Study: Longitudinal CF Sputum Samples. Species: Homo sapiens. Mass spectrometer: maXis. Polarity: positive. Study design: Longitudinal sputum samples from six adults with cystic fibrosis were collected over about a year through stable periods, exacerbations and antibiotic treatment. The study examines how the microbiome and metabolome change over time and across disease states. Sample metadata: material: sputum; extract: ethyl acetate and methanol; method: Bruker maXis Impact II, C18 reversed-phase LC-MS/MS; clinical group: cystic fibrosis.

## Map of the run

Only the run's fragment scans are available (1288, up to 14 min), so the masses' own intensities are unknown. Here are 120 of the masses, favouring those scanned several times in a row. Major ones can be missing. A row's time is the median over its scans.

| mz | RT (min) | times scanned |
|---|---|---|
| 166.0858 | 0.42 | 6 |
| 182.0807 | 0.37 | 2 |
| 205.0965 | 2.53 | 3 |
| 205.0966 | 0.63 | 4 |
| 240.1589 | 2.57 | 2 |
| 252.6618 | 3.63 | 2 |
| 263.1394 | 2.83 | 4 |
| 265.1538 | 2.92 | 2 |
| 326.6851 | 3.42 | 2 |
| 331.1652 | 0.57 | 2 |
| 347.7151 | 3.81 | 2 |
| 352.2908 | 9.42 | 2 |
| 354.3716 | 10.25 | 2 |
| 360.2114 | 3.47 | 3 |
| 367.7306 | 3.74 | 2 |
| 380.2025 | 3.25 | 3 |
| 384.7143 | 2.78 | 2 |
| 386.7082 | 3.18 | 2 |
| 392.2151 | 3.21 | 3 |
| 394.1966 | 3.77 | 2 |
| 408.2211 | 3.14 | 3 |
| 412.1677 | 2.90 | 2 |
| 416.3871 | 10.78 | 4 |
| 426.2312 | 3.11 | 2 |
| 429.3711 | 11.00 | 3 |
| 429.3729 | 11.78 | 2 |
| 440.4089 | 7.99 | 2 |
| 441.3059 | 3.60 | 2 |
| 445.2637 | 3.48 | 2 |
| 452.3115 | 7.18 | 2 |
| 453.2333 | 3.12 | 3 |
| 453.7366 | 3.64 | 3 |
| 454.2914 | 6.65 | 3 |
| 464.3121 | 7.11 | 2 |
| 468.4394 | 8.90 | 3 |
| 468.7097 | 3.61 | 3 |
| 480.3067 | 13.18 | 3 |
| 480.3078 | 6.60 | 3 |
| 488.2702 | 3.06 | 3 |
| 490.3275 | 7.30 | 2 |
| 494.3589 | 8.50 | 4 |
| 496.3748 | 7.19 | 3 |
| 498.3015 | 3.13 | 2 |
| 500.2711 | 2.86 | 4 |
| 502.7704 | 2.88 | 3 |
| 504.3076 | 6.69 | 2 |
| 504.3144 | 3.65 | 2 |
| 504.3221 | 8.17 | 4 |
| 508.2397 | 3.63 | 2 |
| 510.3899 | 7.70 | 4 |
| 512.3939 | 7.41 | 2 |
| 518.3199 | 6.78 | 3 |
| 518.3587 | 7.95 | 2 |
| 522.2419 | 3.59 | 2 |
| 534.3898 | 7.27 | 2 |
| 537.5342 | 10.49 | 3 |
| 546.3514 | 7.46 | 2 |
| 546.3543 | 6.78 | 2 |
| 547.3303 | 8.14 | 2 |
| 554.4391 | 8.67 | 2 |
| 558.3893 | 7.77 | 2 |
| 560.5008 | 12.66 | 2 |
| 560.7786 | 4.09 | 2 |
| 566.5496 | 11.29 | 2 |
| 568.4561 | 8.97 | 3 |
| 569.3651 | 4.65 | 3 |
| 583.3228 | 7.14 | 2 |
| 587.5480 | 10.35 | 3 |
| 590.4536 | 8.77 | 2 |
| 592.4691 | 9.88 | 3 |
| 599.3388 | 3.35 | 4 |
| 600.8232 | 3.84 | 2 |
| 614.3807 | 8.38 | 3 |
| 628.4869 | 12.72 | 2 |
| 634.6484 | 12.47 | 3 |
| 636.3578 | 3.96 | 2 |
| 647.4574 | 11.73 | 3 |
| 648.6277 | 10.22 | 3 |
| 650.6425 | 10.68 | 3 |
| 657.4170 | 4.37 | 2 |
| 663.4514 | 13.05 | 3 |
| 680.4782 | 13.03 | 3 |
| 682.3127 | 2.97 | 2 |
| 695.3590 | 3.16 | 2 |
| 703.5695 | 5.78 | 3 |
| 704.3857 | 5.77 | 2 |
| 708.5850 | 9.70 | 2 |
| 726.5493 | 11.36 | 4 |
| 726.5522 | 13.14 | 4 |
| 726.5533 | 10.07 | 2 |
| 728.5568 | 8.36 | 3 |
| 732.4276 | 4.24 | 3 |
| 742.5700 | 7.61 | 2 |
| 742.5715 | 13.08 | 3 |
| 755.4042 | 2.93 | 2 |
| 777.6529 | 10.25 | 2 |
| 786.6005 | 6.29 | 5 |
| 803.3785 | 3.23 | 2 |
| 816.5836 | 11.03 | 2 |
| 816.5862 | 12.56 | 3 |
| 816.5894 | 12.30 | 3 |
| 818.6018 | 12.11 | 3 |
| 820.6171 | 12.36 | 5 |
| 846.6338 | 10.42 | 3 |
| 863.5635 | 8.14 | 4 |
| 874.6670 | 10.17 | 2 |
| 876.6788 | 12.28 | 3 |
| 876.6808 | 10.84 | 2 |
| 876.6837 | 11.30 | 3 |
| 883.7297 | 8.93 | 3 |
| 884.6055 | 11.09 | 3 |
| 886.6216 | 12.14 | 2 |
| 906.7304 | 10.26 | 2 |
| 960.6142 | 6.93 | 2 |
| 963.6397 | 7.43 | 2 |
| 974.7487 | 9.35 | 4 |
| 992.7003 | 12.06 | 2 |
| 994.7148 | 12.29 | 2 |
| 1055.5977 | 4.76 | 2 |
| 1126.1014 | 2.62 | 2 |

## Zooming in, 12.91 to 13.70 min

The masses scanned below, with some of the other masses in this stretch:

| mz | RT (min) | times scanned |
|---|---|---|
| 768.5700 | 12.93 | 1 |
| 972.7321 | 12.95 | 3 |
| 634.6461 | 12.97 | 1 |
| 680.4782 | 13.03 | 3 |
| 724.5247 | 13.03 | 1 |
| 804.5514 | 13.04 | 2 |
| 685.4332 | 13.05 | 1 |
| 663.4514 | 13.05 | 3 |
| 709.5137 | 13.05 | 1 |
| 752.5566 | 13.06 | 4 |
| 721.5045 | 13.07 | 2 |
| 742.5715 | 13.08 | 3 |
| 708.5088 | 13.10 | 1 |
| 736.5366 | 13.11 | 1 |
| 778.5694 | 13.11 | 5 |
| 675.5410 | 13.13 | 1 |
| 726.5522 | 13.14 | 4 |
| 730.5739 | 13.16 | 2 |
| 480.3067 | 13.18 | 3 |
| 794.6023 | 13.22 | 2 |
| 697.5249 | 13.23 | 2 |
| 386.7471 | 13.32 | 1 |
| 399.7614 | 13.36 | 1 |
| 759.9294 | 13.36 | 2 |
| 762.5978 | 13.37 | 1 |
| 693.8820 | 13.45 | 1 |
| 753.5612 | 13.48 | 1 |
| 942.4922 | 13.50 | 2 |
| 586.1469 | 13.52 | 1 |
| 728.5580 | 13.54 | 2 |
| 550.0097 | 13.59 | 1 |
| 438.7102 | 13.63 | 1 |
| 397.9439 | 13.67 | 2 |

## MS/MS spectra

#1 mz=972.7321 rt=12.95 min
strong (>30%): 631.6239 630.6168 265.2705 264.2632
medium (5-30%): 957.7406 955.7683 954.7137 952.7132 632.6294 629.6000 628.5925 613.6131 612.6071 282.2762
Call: C54H102NO13+; most likely C54H101NO13 as [M+H]+. No structure assigned.

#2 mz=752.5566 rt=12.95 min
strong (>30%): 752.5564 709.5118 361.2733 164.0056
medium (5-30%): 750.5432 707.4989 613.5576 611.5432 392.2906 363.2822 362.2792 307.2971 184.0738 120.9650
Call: Ion formula probably C43H79NO7P+.

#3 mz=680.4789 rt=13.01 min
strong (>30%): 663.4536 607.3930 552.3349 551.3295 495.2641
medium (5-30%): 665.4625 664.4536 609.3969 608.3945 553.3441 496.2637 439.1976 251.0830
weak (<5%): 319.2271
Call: Ion formula probably C42H67NO4P+.

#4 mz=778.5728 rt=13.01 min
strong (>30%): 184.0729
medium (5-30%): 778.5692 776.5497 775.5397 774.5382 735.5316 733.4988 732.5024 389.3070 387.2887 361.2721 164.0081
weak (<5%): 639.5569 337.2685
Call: Ion formula probably C45H81NO7P+.
Peak formulas, by exact mass:
361.2721 C23H37O3+
387.2887 C25H39O3+
735.5316 C43H76O7P+ loss of C2H5N
778.5692 C45H81NO7P+ (precursor)

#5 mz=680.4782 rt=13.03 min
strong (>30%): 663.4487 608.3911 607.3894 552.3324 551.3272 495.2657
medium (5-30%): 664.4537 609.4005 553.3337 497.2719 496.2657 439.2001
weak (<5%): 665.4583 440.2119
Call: Tentatively Tris(2,4-di-tert-butylphenyl)phosphate, CC(C)(C)c1ccc(OP(=O)(Oc2ccc(C(C)(C)C)cc2C(C)(C)C)Oc2ccc(C(C)(C)C)cc2C(C)(C)C)c(C(C)(C)C)c1 (C42H63O4P, [M+NH4]+).
Peak formulas, by exact mass:
495.2657 C30H40O4P+
551.3272 C34H48O4P+
607.3894 C38H56O4P+ loss of C4H11N
Structure candidates for C42H63O4P [M+NH4]+, most likely first:
Tris(2,4-di-tert-butylphenyl)phosphate, CC(C)(C)c1ccc(OP(=O)(Oc2ccc(C(C)(C)C)cc2C(C)(C)C)Oc2ccc(C(C)(C)C)cc2C(C)(C)C)c(C(C)(C)C)c1, p=0.63
none of these, p=0.37

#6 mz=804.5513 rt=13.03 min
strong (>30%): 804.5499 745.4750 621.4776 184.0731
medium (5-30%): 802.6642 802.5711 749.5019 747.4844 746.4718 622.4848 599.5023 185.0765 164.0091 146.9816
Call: Ion formula C44H80NNaO8P+; adduct and structure open.
Peak formulas, by exact mass:
146.9816 C2H5NaO4P+
599.5023 C39H67O4+
745.4750 C41H71NaO8P+ loss of C3H9N
746.4718 C40H70NNaO8P+ loss of C4H10
804.5499 C44H80NNaO8P+ (precursor)

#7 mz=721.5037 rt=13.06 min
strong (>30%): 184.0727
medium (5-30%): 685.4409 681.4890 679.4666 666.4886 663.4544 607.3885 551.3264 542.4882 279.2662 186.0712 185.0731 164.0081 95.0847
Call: Ion formula probably C44H70N2O4P+. Another ion of the same compound would help confirm this.
Peak formulas, by exact mass:
95.0847 C7H11+
551.3264 C34H48O4P+
607.3885 C38H56O4P+
666.4886 C41H67N2O3P+•

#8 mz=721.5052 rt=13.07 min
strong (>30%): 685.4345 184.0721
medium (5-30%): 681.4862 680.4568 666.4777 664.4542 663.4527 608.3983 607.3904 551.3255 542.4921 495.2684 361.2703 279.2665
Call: Ion formula probably C44H70N2O4P+. Another ion of the same compound would help confirm this.
Peak formulas, by exact mass:
551.3255 C34H48O4P+
607.3904 C38H56O4P+
663.4527 C42H64O4P+ loss of C2H6N2
681.4862 C42H68NO4P+•

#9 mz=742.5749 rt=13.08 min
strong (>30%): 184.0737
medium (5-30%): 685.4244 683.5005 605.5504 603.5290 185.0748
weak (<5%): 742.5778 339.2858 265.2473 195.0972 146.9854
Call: A weak lead: PC O-34:3, C42H80NO7P, [M+H]+. A better scan would help confirm this.
Peak formulas, by exact mass:
605.5504 C39H73O4+
683.5005 C39H72O7P+ loss of C3H9N
742.5778 C42H81NO7P+ (precursor)

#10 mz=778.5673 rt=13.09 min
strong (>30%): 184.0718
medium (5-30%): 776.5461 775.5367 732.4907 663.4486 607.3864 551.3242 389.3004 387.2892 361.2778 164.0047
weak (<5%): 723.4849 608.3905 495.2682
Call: Ion formula probably C43H82NNaO7P+. Another ion of the same compound would help confirm this.
Peak formulas, by exact mass:
387.2892 C25H39O3+

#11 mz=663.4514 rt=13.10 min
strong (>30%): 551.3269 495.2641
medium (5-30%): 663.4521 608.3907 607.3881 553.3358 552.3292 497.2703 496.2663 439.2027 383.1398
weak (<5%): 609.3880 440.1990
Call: Comes out with scan 5, and together they fit one molecule, C42H63O4P, as [M+NH4]+ there and [M+H]+ here. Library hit: Tris(2,4-di-tert-butylphenyl)phosphate; C42H63O4P; [M+H]+; CC(C)(C)c1ccc(OP(=O)(Oc2ccc(C(C)(C)C)cc2C(C)(C)C)Oc2ccc(C(C)(C)C)cc2C(C)(C)C)c(C(C)(C)C)c1.
Peak formulas, by exact mass:
383.1398 C22H24O4P+
439.2027 C26H32O4P+
495.2641 C30H40O4P+
551.3269 C34H48O4P+
607.3881 C38H56O4P+ loss of C4H8
663.4521 C42H64O4P+ (precursor)

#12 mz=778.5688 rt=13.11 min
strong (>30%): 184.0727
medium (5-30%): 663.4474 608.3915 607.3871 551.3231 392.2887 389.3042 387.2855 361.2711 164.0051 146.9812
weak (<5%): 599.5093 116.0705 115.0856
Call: Ion formula probably C43H82NNaO7P+. Another ion of the same compound would help confirm this.
Peak formulas, by exact mass:
116.0705 C5H10NO2+
146.9812 C2H5NaO4P+
361.2711 C21H38NaO3+
387.2855 C23H40NaO3+
389.3042 C25H41O3+

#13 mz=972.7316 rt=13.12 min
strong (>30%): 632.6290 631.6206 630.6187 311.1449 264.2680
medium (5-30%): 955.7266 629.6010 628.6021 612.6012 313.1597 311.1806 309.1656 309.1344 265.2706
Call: C54H102NO13+; most likely C54H101NO13 as [M+H]+. No structure assigned.

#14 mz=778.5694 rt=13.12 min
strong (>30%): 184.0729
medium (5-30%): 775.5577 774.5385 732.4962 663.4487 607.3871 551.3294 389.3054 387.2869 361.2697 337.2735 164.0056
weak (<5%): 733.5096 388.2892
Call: C45H81NO7P+; most likely C45H80NO7P as [M+H]+. No structure assigned. A better scan would help confirm this.
Peak formulas, by exact mass:
337.2735 C21H37O3+

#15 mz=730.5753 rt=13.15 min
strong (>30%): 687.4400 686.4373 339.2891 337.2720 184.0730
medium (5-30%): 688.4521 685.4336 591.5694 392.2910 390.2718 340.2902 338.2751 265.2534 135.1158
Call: Ion formula C41H81NO7P+; adduct and structure open.
Peak formulas, by exact mass:
135.1158 C10H15+
337.2720 C21H37O3+
339.2891 C21H39O3+
392.2910 C20H43NO4P+
591.5694 C39H75O3+

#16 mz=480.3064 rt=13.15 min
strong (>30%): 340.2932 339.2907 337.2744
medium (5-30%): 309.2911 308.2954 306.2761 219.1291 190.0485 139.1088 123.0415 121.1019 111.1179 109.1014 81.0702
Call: Ion formula probably C23H47NO7P+.

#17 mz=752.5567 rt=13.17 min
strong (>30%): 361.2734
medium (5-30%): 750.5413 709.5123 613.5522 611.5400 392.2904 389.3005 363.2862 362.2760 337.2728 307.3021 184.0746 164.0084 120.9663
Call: Ion formula probably C43H79NO7P+.
Peak formulas, by exact mass:
337.2728 C21H37O3+
361.2734 C23H37O3+
392.2904 C20H43NO4P+
611.5400 C41H71O3+
613.5522 C41H73O3+

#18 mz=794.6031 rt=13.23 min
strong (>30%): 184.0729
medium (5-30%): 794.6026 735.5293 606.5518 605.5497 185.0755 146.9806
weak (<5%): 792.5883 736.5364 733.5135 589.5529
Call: Likely the lipid PC O-38:5 (C46H84NO7P, [M+H]+). A better scan would help confirm this.
Peak formulas, by exact mass:
605.5497 C39H73O4+
735.5293 C43H76O7P+ loss of C3H9N
794.6026 C46H85NO7P+ (precursor)

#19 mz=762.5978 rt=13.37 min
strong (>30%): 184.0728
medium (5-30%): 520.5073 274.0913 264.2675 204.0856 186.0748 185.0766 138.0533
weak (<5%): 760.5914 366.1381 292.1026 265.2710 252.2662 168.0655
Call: [M+H]+ of PC 34:0, C42H84NO8P (rule-based lipid annotation).
Peak formulas, by exact mass:
168.0655 C8H10NO3+
204.0856 C8H14NO5+
264.2675 C18H34N+
520.5073 C34H66NO2+

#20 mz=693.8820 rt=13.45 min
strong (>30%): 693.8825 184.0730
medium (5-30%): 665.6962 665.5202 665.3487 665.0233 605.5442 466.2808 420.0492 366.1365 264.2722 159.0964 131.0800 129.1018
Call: Low-mass fragments fit 129.1018 C6H13N2O+.

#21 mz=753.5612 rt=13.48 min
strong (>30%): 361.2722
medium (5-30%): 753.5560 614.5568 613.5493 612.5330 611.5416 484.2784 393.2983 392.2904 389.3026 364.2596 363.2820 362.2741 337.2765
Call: Ion formula probably C43H79NO7P+. The selected precursor is its M+1 isotope peak.

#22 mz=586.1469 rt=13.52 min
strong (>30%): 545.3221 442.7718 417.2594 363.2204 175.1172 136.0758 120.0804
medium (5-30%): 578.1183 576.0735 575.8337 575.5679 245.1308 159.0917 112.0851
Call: Low-mass fragments fit 159.0917 C10H11N2+, 136.0758 C8H10NO+, 120.0804 C8H10N+. Possible markers: 159.0917 (tryptophan immonium), 136.0758 (tyrosine immonium), 120.0804 (phenylalanine immonium).

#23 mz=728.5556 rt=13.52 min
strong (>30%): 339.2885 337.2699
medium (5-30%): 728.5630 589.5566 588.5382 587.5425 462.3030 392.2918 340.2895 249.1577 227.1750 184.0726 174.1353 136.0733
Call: Ion formula probably C41H79NO7P+.
Peak formulas, by exact mass:
339.2885 C21H39O3+
392.2918 C20H43NO4P+
728.5630 C41H79NO7P+ (precursor)

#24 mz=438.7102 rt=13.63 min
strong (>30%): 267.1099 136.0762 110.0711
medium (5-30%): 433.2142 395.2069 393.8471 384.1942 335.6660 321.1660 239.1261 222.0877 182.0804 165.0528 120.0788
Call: Low-mass fragments fit 110.0711 C5H8N3+. Possible markers: 110.0711 (histidine immonium).

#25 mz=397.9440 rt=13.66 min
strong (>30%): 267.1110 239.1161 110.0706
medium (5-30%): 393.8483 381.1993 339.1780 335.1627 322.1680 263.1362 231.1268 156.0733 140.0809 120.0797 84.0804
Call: Low-mass fragments fit 110.0706 C5H8N3+, 84.0804 C5H10N+. Possible markers: 110.0706 (histidine immonium), 84.0804 (lysine or pipecolate immonium).

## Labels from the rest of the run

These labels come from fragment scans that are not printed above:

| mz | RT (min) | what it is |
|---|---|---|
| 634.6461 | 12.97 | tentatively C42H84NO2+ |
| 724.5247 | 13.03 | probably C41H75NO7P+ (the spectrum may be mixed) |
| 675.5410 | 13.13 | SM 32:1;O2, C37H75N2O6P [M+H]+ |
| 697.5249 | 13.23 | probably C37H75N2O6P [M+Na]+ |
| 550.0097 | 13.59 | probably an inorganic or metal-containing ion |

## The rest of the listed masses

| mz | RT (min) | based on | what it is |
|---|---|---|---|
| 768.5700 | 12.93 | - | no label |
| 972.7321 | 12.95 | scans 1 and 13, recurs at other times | probably C54H101NO13 [M+H]+ (perhaps background, or a peak's tail) |
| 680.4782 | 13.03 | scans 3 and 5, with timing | probably [M+NH4]+ of the molecule that gives 663.4514 (putatively Tris(2,4-di-tert-butylphenyl)phosphate), usually a lab contaminant |
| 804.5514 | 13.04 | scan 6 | C44H80NNaO8P+ |
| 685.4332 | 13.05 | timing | probably [M+Na]+ of the molecule that gives 663.4514 (putatively Tris(2,4-di-tert-butylphenyl)phosphate), usually a lab contaminant |
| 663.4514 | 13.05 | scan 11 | putatively Tris(2,4-di-tert-butylphenyl)phosphate, C42H63O4P [M+H]+, usually a lab contaminant |
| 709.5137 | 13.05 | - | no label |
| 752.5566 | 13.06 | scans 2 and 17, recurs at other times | tentatively C43H79NO7P+ (perhaps background, or a peak's tail) |
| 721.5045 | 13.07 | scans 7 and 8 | tentatively C44H70N2O4P+ |
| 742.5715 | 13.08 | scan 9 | tentatively PC O-34:3, C42H80NO7P [M+H]+ |
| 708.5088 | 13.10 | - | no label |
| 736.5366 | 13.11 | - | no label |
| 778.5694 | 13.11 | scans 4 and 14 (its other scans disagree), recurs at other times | probably C45H80NO7P [M+H]+ (perhaps background, or a peak's tail) |
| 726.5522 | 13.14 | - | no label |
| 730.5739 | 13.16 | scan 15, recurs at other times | C41H81NO7P+ (perhaps background, or a peak's tail) |
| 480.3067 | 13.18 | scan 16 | tentatively C23H47NO7P+ |
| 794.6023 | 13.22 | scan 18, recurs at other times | likely PC O-38:5, C46H84NO7P [M+H]+ (perhaps background, or a peak's tail) |
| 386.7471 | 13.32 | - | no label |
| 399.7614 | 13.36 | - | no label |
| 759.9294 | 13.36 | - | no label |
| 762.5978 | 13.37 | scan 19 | PC 34:0, C42H84NO8P [M+H]+ |
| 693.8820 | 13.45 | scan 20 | no label |
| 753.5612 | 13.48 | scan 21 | perhaps an isotope peak of C43H79NO7P+ |
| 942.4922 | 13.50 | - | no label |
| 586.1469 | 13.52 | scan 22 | no label |
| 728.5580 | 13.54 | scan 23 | tentatively C41H79NO7P+ |
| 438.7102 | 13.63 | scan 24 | no label |
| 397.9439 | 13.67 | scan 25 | no label |

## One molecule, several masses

- At 13.05 min, 3 masses probably come from one molecule, putatively Tris(2,4-di-tert-butylphenyl)phosphate (C42H63O4P), usually a lab contaminant: 663.4514 [M+H]+, 685.4332 [M+Na]+ and 680.4782 [M+NH4]+.